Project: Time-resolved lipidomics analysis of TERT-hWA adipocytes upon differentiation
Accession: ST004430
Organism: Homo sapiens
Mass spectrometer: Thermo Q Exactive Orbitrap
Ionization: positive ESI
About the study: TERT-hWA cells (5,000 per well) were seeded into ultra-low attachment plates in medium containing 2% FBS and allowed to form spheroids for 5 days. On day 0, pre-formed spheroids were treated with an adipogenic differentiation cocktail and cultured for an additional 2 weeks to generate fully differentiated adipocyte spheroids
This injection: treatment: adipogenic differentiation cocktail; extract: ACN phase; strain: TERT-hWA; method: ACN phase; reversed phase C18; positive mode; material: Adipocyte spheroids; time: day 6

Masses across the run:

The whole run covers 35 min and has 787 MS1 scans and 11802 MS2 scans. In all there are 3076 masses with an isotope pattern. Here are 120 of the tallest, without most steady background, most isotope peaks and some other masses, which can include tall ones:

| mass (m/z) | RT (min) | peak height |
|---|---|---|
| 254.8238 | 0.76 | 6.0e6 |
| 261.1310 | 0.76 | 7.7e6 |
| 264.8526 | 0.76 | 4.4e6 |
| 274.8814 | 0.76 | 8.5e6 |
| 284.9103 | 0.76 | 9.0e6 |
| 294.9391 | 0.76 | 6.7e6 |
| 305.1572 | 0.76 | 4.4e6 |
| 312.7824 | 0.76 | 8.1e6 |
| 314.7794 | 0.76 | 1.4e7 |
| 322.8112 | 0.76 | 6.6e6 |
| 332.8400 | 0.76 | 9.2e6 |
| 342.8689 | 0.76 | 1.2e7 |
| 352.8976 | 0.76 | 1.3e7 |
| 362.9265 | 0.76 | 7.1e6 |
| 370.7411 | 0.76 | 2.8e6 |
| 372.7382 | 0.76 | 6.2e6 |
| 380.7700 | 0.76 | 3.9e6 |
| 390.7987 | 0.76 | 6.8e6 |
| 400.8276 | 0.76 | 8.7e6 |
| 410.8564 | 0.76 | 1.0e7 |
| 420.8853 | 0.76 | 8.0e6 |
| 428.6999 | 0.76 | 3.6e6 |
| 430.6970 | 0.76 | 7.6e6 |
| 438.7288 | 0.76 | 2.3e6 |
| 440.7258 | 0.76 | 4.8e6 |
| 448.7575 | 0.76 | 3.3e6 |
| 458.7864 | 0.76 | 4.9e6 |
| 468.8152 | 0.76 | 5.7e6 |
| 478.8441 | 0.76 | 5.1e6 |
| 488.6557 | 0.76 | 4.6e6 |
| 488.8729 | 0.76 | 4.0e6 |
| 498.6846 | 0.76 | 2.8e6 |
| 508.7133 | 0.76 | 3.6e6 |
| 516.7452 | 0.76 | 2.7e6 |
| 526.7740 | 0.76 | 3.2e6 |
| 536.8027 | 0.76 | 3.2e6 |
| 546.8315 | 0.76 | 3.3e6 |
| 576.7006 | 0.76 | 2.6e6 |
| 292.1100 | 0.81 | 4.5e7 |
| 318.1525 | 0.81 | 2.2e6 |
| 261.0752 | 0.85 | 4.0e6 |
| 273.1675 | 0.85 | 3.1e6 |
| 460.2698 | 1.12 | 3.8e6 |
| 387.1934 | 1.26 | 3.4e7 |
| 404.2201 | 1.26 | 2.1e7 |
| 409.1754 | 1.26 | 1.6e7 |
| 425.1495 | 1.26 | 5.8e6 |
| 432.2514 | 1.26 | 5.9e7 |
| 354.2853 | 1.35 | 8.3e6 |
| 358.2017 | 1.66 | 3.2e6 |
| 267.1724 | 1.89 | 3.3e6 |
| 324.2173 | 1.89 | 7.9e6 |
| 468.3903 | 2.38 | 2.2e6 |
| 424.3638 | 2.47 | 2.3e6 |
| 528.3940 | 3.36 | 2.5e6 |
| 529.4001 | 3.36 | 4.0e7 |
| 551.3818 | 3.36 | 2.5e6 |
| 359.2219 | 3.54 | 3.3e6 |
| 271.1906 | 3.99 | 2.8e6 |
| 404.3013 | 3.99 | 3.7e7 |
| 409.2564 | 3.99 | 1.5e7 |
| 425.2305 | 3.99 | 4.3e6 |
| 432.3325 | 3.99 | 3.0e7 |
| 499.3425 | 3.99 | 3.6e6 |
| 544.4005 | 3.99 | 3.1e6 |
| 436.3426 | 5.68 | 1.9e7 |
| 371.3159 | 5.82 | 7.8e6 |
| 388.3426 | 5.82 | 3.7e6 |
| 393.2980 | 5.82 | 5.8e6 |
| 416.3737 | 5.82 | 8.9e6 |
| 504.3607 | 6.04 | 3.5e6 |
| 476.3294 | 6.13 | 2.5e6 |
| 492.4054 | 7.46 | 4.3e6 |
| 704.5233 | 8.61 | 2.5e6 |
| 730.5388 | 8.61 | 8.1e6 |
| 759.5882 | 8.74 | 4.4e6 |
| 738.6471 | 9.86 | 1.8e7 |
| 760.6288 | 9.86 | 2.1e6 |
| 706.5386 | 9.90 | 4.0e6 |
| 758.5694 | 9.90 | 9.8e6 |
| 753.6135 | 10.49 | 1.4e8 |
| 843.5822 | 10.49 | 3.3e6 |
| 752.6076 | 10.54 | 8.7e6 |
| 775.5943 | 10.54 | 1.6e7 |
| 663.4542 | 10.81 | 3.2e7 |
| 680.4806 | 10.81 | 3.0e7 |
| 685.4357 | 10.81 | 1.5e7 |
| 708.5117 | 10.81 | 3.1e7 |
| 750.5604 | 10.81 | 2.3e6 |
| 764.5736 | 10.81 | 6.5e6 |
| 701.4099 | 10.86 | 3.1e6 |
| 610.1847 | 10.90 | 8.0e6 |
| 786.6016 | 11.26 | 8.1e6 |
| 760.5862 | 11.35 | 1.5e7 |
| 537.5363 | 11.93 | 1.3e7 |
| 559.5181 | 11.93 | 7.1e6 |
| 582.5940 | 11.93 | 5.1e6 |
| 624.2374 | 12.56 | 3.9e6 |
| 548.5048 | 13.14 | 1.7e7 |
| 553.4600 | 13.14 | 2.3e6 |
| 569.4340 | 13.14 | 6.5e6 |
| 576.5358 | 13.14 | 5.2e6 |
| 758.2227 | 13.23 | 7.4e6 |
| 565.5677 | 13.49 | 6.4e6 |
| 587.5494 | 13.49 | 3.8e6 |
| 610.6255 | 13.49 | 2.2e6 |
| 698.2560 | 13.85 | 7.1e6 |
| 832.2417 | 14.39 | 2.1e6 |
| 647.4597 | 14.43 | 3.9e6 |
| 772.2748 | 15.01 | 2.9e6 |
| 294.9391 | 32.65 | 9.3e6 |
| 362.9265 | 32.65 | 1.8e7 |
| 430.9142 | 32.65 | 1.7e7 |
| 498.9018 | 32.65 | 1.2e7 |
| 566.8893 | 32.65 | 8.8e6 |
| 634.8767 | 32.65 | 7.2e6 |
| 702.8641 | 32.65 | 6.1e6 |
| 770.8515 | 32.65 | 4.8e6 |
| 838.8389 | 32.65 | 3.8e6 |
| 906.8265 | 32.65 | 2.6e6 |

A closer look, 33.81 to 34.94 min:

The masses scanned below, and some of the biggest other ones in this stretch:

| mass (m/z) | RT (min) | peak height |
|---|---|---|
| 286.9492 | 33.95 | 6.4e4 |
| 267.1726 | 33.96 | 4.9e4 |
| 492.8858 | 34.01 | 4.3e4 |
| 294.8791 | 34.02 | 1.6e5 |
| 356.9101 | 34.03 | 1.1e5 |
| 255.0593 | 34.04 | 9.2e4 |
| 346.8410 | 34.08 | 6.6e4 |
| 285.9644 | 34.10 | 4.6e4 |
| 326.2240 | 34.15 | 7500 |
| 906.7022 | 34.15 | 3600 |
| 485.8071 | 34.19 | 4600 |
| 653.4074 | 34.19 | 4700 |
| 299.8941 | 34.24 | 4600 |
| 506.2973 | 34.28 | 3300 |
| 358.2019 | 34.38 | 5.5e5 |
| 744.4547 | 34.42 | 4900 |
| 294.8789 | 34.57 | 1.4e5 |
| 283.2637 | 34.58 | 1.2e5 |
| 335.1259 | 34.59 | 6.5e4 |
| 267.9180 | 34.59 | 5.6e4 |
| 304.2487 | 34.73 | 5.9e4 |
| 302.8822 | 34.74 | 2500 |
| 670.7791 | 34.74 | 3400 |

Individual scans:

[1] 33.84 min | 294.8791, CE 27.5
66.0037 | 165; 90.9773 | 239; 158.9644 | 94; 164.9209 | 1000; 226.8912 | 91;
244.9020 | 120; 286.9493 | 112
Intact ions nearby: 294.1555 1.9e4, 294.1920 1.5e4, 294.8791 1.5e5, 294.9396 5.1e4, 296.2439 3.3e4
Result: Likely inorganic or metal-containing ion.

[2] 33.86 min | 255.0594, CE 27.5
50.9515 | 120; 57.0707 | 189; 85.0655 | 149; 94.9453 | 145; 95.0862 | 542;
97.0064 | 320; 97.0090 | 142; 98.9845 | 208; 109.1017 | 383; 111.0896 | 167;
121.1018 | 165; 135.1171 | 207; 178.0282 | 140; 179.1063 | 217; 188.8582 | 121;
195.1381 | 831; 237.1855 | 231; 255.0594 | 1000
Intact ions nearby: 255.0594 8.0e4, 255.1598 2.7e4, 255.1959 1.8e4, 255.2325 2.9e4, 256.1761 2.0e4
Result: No confident formula. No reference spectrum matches. The spectrum may be mixed.

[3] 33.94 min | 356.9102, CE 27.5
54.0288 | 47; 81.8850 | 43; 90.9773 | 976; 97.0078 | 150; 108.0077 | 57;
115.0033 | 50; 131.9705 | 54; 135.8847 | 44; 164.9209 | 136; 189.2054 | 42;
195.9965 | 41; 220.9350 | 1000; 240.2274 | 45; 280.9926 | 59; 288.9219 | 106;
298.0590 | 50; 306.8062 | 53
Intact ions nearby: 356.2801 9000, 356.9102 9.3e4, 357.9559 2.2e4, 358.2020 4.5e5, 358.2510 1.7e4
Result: Likely inorganic or metal-containing ion. This scan alone may not settle the call.

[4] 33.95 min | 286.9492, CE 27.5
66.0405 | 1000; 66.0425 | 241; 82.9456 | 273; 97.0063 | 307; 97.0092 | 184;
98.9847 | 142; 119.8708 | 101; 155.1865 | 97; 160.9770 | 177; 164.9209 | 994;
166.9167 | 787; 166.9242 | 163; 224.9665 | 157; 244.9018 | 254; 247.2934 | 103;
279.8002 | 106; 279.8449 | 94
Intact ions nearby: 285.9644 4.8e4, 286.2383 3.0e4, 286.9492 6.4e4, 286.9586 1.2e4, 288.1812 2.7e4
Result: Likely inorganic or metal-containing ion. The spectrum may be mixed.

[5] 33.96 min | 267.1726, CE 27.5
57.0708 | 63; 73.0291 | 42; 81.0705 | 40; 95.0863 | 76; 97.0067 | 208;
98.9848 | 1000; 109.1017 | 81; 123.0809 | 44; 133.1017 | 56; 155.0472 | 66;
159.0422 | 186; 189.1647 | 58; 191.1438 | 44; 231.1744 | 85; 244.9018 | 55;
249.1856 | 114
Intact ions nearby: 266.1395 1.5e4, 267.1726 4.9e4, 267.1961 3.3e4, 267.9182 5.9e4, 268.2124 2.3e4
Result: Tentatively Tributyl phosphate, CCCCOP(=O)(OCCCC)OCCCC (C12H27O4P, [M+H]+). The spectrum may be mixed.
Ranked candidates for C12H27O4P [M+H]+: Tributyl phosphate, CCCCOP(=O)(OCCCC)OCCCC, p=0.57; Triisobutyl phosphate, CC(C)COP(=O)(OCC(C)C)OCC(C)C, p=0.05; other, p=0.38
Assigned peaks: 57.0708: C4H9+; 81.0705: C6H9+; 95.0863: C7H11+; 98.9848: H4O4P+; 109.1017: C8H13+; 123.0809: C8H11O+; 133.1017: C10H13+; 155.0472: C4H12O4P+

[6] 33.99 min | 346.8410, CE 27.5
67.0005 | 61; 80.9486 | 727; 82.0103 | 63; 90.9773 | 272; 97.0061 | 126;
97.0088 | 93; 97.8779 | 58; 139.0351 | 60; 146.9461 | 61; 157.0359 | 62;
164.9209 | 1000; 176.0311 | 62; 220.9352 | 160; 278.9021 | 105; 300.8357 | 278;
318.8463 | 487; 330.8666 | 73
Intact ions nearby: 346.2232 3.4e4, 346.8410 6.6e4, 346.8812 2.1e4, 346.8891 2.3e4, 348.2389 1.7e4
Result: Likely inorganic or metal-containing ion.

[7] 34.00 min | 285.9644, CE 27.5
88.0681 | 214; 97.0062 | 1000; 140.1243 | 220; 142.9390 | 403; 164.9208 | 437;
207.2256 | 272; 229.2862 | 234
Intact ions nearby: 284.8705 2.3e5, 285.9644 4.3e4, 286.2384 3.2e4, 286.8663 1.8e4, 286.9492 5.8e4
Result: Likely inorganic or metal-containing ion. This scan alone may not settle the call. The spectrum may be mixed.

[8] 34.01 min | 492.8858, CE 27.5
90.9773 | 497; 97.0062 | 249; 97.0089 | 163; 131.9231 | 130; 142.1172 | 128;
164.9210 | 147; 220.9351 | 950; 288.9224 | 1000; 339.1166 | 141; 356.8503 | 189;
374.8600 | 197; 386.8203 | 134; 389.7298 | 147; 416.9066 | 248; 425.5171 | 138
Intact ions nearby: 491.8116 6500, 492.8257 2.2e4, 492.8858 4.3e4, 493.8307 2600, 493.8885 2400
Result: Likely inorganic or metal-containing ion.

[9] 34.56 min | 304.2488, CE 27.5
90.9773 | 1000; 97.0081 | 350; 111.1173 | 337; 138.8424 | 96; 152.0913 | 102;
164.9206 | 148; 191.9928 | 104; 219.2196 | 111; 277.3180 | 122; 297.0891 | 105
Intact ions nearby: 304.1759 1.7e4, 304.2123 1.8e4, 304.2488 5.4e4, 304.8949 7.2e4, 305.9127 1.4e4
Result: Best ion formula, uncertain: C16H34NO4+. This scan alone may not settle the call. Much of the strong signal is not assigned to this ion. The spectrum may be mixed.

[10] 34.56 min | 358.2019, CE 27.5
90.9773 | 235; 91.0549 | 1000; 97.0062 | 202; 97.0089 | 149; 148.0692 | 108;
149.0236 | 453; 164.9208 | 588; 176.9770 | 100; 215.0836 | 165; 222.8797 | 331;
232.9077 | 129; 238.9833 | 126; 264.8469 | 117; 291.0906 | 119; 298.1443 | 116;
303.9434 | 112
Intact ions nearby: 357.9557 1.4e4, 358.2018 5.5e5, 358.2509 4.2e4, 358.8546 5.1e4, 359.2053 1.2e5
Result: Best ion formula, uncertain: C21H28NO4+. Much of the strong signal is not assigned to this ion.

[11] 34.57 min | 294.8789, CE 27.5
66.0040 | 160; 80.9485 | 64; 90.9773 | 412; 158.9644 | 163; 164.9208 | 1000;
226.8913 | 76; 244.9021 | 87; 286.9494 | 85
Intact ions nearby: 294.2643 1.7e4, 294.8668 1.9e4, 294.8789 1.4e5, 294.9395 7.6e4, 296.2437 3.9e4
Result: Likely inorganic or metal-containing ion.

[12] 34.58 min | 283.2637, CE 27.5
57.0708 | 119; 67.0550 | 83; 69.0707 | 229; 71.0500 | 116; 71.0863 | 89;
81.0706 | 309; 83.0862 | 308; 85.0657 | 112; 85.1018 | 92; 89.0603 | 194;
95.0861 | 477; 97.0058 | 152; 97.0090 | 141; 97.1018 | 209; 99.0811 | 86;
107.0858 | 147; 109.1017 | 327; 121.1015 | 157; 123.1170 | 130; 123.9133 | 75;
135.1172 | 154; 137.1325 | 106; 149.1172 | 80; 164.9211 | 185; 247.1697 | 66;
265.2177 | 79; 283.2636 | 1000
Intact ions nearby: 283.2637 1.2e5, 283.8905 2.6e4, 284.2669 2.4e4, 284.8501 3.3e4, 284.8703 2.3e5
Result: C18H35O2+; most likely C18H34O2 as [M+H]+. No structure assigned.
Assigned peaks: 57.0708: C4H9+; 67.0550: C5H7+; 69.0707: C5H9+; 71.0500: C4H7O+; 71.0863: C5H11+; 81.0706: C6H9+; 83.0862: C6H11+; 85.0657: C5H9O+; 85.1018: C6H13+; 95.0861: C7H11+; 97.1018: C7H13+; 99.0811: C6H11O+; 107.0858: C8H11+; 109.1017: C8H13+; 121.1015: C9H13+; 123.1170: C9H15+; 135.1172: C10H15+; 137.1325: C10H17+; 283.2636: C18H35O2+ (precursor)

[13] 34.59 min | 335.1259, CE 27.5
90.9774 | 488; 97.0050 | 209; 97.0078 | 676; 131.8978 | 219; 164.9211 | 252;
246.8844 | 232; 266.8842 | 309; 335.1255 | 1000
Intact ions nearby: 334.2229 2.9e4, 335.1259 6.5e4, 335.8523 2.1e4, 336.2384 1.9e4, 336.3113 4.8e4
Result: Ion formula C19H20NaO4+; adduct and structure open. Another ion of the same compound would help confirm this. Much of the strong signal is not assigned to this ion.

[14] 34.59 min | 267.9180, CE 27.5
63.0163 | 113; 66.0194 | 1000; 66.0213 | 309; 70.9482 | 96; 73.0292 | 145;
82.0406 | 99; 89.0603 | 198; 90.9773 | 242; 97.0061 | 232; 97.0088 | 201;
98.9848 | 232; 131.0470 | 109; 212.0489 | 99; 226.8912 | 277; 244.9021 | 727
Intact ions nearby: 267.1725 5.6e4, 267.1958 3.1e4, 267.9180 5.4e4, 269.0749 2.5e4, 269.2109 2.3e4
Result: Likely inorganic or metal-containing ion. This scan alone may not settle the call. The spectrum may be mixed.

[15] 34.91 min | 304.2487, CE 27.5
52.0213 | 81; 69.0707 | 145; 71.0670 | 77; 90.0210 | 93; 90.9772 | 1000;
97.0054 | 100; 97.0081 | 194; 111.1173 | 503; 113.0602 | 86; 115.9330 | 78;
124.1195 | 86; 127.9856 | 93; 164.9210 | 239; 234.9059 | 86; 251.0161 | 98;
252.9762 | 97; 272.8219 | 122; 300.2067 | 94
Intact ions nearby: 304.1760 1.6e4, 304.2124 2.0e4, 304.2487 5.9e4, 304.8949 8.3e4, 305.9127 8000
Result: Ion formula C16H34NO4+; adduct and structure open. This scan alone may not settle the call. Much of the strong signal is not assigned to this ion. The spectrum may be mixed.

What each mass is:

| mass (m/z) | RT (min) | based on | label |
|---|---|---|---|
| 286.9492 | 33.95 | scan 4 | probably an inorganic or metal-containing ion |
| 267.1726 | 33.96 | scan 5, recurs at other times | tentatively Tributyl phosphate, C12H27O4P [M+H]+ (the spectrum may be mixed), usually a lab contaminant (perhaps background, or a peak's tail) |
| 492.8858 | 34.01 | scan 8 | probably an inorganic or metal-containing ion |
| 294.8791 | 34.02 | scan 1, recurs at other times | probably an inorganic or metal-containing ion (perhaps background, or a peak's tail) |
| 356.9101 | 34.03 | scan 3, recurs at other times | probably an inorganic or metal-containing ion (perhaps background, or a peak's tail) |
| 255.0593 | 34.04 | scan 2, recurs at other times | no label (perhaps background, or a peak's tail) |
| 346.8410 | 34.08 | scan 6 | probably an inorganic or metal-containing ion |
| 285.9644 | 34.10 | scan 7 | probably an inorganic or metal-containing ion |
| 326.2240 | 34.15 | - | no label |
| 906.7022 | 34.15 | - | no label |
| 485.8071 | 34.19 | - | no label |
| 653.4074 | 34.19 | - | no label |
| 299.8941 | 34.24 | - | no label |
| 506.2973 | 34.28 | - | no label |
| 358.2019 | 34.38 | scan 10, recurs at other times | tentatively C21H28NO4+ (the spectrum may be mixed) (perhaps background, or a peak's tail) |
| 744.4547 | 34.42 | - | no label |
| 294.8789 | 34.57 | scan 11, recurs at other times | probably an inorganic or metal-containing ion (perhaps background, or a peak's tail) |
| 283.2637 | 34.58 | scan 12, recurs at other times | probably C18H34O2 [M+H]+ (perhaps background, or a peak's tail) |
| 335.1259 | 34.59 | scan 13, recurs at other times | probably C19H20NaO4+ (the spectrum may be mixed) (perhaps background, or a peak's tail) |
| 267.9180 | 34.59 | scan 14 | probably an inorganic or metal-containing ion |
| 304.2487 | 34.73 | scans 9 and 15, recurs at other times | tentatively C16H34NO4+ (the spectrum may be mixed) (perhaps background, or a peak's tail) |
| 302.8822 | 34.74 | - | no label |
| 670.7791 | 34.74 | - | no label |